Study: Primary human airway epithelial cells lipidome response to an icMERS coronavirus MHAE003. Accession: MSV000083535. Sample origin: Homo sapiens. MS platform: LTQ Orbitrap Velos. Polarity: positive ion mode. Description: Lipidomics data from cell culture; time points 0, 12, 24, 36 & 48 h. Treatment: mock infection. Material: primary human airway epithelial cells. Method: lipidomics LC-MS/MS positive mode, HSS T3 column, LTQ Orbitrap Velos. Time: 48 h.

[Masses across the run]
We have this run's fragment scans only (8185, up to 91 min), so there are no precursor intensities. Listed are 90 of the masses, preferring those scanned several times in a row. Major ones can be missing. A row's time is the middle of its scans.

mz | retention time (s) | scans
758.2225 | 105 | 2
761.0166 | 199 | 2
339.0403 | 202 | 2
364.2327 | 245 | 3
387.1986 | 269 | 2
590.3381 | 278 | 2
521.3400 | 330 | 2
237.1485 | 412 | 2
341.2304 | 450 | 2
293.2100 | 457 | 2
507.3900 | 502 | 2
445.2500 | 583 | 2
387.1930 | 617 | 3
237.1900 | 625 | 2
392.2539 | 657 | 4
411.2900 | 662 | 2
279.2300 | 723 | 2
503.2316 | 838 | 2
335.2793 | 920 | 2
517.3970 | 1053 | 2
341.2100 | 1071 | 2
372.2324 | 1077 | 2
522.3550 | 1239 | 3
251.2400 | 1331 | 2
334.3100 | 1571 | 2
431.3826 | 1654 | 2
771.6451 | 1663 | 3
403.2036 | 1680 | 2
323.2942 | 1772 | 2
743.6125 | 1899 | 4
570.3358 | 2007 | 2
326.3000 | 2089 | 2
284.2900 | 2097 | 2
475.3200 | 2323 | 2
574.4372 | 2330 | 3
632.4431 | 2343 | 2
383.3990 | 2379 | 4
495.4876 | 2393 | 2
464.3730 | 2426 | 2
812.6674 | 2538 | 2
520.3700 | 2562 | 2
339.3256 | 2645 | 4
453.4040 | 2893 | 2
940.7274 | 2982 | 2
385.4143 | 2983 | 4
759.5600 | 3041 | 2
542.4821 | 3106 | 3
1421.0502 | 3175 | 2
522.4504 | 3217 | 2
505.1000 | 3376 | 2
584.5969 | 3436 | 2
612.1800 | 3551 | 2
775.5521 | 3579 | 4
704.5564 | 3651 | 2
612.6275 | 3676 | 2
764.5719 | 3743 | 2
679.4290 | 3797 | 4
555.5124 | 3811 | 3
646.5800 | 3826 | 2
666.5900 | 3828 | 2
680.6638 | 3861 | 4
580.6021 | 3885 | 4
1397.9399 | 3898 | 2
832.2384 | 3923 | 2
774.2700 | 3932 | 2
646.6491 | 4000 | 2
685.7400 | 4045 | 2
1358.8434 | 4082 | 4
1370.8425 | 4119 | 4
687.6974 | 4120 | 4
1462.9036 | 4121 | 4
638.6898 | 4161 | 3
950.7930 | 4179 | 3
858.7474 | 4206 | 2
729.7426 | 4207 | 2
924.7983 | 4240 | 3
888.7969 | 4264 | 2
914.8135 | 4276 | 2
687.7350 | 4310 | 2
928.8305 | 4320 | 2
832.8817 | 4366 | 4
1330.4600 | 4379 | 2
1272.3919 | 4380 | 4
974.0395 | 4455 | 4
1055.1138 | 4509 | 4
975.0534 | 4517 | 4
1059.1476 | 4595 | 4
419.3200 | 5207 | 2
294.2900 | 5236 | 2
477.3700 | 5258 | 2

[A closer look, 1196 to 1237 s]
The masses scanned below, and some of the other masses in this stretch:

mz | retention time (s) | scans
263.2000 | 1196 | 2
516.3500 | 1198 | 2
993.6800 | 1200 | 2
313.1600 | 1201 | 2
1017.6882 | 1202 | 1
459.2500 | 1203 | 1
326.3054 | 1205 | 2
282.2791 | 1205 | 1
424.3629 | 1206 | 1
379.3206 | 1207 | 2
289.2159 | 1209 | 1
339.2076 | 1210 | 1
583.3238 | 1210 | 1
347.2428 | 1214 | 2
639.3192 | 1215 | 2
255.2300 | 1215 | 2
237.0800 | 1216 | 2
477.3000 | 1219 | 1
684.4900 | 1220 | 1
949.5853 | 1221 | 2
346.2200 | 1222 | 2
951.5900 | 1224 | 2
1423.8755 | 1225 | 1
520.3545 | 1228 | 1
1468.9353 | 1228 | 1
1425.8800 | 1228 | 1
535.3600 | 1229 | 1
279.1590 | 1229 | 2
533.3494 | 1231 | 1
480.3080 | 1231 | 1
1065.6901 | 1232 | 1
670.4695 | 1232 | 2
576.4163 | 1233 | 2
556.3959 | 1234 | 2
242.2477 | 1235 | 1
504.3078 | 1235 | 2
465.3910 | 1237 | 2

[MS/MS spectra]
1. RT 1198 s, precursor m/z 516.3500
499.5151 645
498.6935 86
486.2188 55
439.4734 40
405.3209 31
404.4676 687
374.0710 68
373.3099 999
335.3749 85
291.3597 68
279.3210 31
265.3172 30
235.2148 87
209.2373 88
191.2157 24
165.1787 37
Ion formula C27H50NO8+; adduct and structure open. This scan alone may not settle the call. Much of the strong signal is not assigned to this ion.

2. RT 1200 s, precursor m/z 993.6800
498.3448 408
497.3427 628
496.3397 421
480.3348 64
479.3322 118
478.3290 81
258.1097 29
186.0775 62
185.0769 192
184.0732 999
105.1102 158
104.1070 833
Ion formula probably C48H101N2O14P2+. What was isolated is the M+2 isotope of that ion. Confidence 0.60.

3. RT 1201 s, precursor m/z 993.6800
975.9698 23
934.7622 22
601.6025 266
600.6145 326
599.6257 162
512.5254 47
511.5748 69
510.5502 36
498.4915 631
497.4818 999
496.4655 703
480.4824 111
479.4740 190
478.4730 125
Ion formula probably C48H101N2O14P2+. What was isolated is the M+2 isotope of that ion. Confidence 0.72.

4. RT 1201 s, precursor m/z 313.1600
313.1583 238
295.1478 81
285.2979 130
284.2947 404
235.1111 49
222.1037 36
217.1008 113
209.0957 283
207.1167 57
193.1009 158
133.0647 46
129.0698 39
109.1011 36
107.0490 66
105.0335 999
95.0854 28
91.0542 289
Ion C23H21O+, likely [M+H]+ of C23H20O; structure open. Confidence 0.86.
Peak formulas, by exact mass:
  313.1583 = C23H21O+ (precursor)
  295.1478 = C23H19+ (H2O lost)
  235.1111 = C17H15O+ (C6H6 lost)
  217.1008 = C17H13+ (C6H8O lost)
  209.0957 = C15H13O+
  207.1167 = C16H15+
  193.1009 = C15H13+
  133.0647 = C9H9O+
  107.0490 = C7H7O+
  105.0335 = C7H5O+
  91.0542 = C7H7+
Ranked candidates for C23H20O [M+H]+:
  1,3,5-triphenylpent-2-en-1-one, O=C(C=C(CCc1ccccc1)c1ccccc1)c1ccccc1 (0.20)
  2-benzyl-1,4-diphenylbut-3-en-1-one, O=C(c1ccccc1)C(C=Cc1ccccc1)Cc1ccccc1 (0.08)
  [(2R,3R)-2,3-diphenylcyclobutyl]-phenylmethanone, O=C(c1ccccc1)C1CC(c2ccccc2)C1c1ccccc1 (0.03)
  none of these (0.69)

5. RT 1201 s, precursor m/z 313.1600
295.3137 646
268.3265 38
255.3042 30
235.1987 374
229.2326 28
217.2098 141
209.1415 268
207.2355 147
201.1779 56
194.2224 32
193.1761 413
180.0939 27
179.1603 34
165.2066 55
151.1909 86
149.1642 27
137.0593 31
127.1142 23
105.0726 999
Ion formula C23H21O+; adduct and structure open. This scan alone may not settle the call. Much of the strong signal is not assigned to this ion.

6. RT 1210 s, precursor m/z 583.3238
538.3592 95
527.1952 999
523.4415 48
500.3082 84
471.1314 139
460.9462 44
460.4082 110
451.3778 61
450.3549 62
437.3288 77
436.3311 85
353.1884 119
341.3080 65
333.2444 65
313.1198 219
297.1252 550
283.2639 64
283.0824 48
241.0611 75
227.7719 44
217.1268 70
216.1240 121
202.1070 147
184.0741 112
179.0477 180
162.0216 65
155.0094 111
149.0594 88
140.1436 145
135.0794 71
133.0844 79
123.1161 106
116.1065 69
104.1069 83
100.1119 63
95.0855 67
Fragments with one fitting formula: 140.1436 C9H18N+, 123.1161 C9H15+, 104.1069 C5H14NO+, 100.1119 C6H14N+, 95.0855 C7H11+. Formula: undetermined. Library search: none.

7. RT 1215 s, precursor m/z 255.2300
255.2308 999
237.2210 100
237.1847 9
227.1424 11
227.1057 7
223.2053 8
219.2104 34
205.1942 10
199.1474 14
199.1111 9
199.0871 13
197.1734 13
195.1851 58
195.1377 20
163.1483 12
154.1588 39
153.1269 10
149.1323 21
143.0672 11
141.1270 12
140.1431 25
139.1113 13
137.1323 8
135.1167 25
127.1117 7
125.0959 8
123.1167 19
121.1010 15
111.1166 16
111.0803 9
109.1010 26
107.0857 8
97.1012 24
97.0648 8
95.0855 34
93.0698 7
Ion C16H31O2+, likely [M+H]+ of C16H30O2; structure open. Confidence 0.73.
Peak formulas, by exact mass:
  255.2308 = C16H31O2+ (precursor)
  237.2210 = C16H29O+ (H2O lost)
  223.2053 = C15H27O+ (CH4O lost)
  219.2104 = C16H27+ (2 H2O lost)
  205.1942 = C15H25+
  153.1269 = C10H17O+
  141.1270 = C9H17O+
  139.1113 = C9H15O+
  137.1323 = C10H17+
  135.1167 = C10H15+
  127.1117 = C8H15O+
  125.0959 = C8H13O+
  123.1167 = C9H15+
  121.1010 = C9H13+
  111.1166 = C8H15+
  111.0803 = C7H11O+
  109.1010 = C8H13+
  107.0857 = C8H11+
  97.1012 = C7H13+
  97.0648 = C6H9O+
  95.0855 = C7H11+
  93.0698 = C7H9+

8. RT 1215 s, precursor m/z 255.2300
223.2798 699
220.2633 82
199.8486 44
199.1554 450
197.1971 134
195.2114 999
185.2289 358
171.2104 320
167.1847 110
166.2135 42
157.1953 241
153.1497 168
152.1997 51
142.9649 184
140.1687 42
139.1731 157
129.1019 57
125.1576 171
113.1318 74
Ion formula probably C16H31O2+. This scan alone may not settle the call. Much of the strong signal is not assigned to this ion.

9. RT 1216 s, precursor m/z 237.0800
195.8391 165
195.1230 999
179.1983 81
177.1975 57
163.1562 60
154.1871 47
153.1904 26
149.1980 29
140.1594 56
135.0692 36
Ion formula probably C10H13N4OS+. Much of the strong signal is not assigned to this ion.

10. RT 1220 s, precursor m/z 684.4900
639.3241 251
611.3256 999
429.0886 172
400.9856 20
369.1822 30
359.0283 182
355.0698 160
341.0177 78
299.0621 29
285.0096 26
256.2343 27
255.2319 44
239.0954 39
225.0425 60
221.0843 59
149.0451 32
Likely siloxane background ion. Confidence 0.95.

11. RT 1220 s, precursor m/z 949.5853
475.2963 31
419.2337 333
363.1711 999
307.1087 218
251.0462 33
Ion formula probably C56H87O8P2+. Confidence 0.76.

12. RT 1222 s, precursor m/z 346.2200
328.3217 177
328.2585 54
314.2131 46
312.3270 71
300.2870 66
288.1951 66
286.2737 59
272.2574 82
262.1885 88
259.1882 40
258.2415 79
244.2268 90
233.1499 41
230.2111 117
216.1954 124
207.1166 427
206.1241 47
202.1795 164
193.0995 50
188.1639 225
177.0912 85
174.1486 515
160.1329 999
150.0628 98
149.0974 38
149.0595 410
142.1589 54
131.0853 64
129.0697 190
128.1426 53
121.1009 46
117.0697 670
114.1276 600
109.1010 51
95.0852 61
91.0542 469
Fragments with one fitting formula: 142.1589 C9H20N+, 131.0853 C10H11+, 129.0697 C10H9+, 128.1426 C8H18N+, 117.0697 C9H9+, 114.1276 C7H16N+, 109.1010 C8H13+, 95.0852 C7H11+, 91.0542 C7H7+. Tentative formulas, best first: C17H32NO6+ 0.17. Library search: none.

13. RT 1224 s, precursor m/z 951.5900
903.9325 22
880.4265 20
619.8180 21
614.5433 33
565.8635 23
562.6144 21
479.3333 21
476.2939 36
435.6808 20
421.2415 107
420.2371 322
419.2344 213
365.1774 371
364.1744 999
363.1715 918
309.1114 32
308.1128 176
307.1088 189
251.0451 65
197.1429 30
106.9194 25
Ion formula probably C56H87O8P2+. What was isolated is the M+2 isotope of that ion. Confidence 0.58.

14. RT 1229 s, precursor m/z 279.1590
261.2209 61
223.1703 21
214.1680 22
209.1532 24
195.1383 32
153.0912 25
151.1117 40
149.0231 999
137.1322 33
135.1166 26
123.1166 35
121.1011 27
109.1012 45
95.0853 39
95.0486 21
Ion C16H23O4+, likely [M+H]+ of C16H22O4; structure open. Confidence 1.00. Likely class: Benzene and substituted derivatives.
Peak formulas, by exact mass:
  149.0231 = C8H5O3+
  109.1012 = C8H13+
Ranked candidates for C16H22O4 [M+H]+:
  Diisobutyl phthalate, CC(C)COC(=O)c1ccccc1C(=O)OCC(C)C (0.17)
  Octyl hydrogen phthalate, CCCCCCCCOC(=O)c1ccccc1C(=O)O (0.11)
  Dibutyl phthalate, CCCCOC(=O)c1ccccc1C(=O)OCCCC (0.11)
  MEHP, CCCCC(CC)COC(=O)c1ccccc1C(=O)O (0.09)
  none of these (0.52)

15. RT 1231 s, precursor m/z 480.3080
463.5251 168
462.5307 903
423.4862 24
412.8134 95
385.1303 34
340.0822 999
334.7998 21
Ion formula probably C23H47NO7P+. This scan alone may not settle the call. Much of the strong signal is not assigned to this ion.

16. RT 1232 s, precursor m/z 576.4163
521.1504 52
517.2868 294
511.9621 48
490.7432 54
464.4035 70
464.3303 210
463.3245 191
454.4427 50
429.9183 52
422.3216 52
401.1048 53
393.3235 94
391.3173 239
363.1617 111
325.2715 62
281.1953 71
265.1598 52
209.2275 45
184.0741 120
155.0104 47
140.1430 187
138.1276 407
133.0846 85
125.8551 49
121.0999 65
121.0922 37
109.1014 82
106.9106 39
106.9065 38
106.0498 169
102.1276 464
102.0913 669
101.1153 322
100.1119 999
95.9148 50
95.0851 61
Fragments with one fitting formula: 140.1430 C9H18N+, 138.1276 C9H16N+, 109.1014 C8H13+, 106.0498 C3H8NO3+, 102.1276 C6H16N+, 100.1119 C6H14N+, 95.0851 C7H11+. Formula: undetermined. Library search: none.

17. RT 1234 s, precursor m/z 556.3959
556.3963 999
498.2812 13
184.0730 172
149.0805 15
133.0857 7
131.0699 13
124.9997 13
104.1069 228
Fragments with one fitting formula: 104.1069 C5H14NO+. Tentative formulas, best first: C27H59NO8P+ 0.32. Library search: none.

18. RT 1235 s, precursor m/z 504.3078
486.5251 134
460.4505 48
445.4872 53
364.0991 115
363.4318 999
Ion formula C25H47NO7P+; adduct and structure open. This scan alone may not settle the call. Much of the strong signal is not assigned to this ion.

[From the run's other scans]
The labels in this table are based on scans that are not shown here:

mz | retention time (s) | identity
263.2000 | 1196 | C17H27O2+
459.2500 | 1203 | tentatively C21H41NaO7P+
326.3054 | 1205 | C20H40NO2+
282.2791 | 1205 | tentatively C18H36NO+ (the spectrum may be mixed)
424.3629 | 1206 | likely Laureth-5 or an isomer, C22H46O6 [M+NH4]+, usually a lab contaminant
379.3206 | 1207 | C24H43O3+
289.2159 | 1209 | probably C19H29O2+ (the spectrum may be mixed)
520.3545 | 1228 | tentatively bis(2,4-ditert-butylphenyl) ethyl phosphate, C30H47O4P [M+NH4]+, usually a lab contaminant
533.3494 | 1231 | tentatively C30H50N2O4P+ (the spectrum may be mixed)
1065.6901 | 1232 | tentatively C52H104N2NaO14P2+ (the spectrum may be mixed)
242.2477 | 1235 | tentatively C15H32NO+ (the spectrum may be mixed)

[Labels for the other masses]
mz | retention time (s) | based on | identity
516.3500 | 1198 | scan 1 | probably C27H50NO8+ (the spectrum may be mixed)
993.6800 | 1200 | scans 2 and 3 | perhaps an isotope peak of C48H101N2O14P2+
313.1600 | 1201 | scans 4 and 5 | probably C23H20O [M+H]+
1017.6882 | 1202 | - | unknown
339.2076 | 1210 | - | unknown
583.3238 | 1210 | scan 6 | unknown
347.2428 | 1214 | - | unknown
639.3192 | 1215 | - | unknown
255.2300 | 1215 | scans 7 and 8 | probably C16H30O2 [M+H]+
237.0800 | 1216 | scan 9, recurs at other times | tentatively C10H13N4OS+ (the spectrum may be mixed) (perhaps background, or a peak's tail)
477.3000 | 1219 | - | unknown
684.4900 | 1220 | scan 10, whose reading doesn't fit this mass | unknown
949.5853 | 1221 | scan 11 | tentatively C56H87O8P2+
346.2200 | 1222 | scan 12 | unknown
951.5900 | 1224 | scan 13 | perhaps an isotope peak of C56H87O8P2+
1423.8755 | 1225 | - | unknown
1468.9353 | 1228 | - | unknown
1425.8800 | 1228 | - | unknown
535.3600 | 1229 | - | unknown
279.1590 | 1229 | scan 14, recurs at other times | probably C16H22O4 [M+H]+ (perhaps background, or a peak's tail)
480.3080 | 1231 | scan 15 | tentatively C23H47NO7P+ (the spectrum may be mixed)
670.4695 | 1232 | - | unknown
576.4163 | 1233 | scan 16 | unknown
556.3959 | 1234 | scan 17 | unknown
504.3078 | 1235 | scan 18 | probably C25H47NO7P+ (the spectrum may be mixed)
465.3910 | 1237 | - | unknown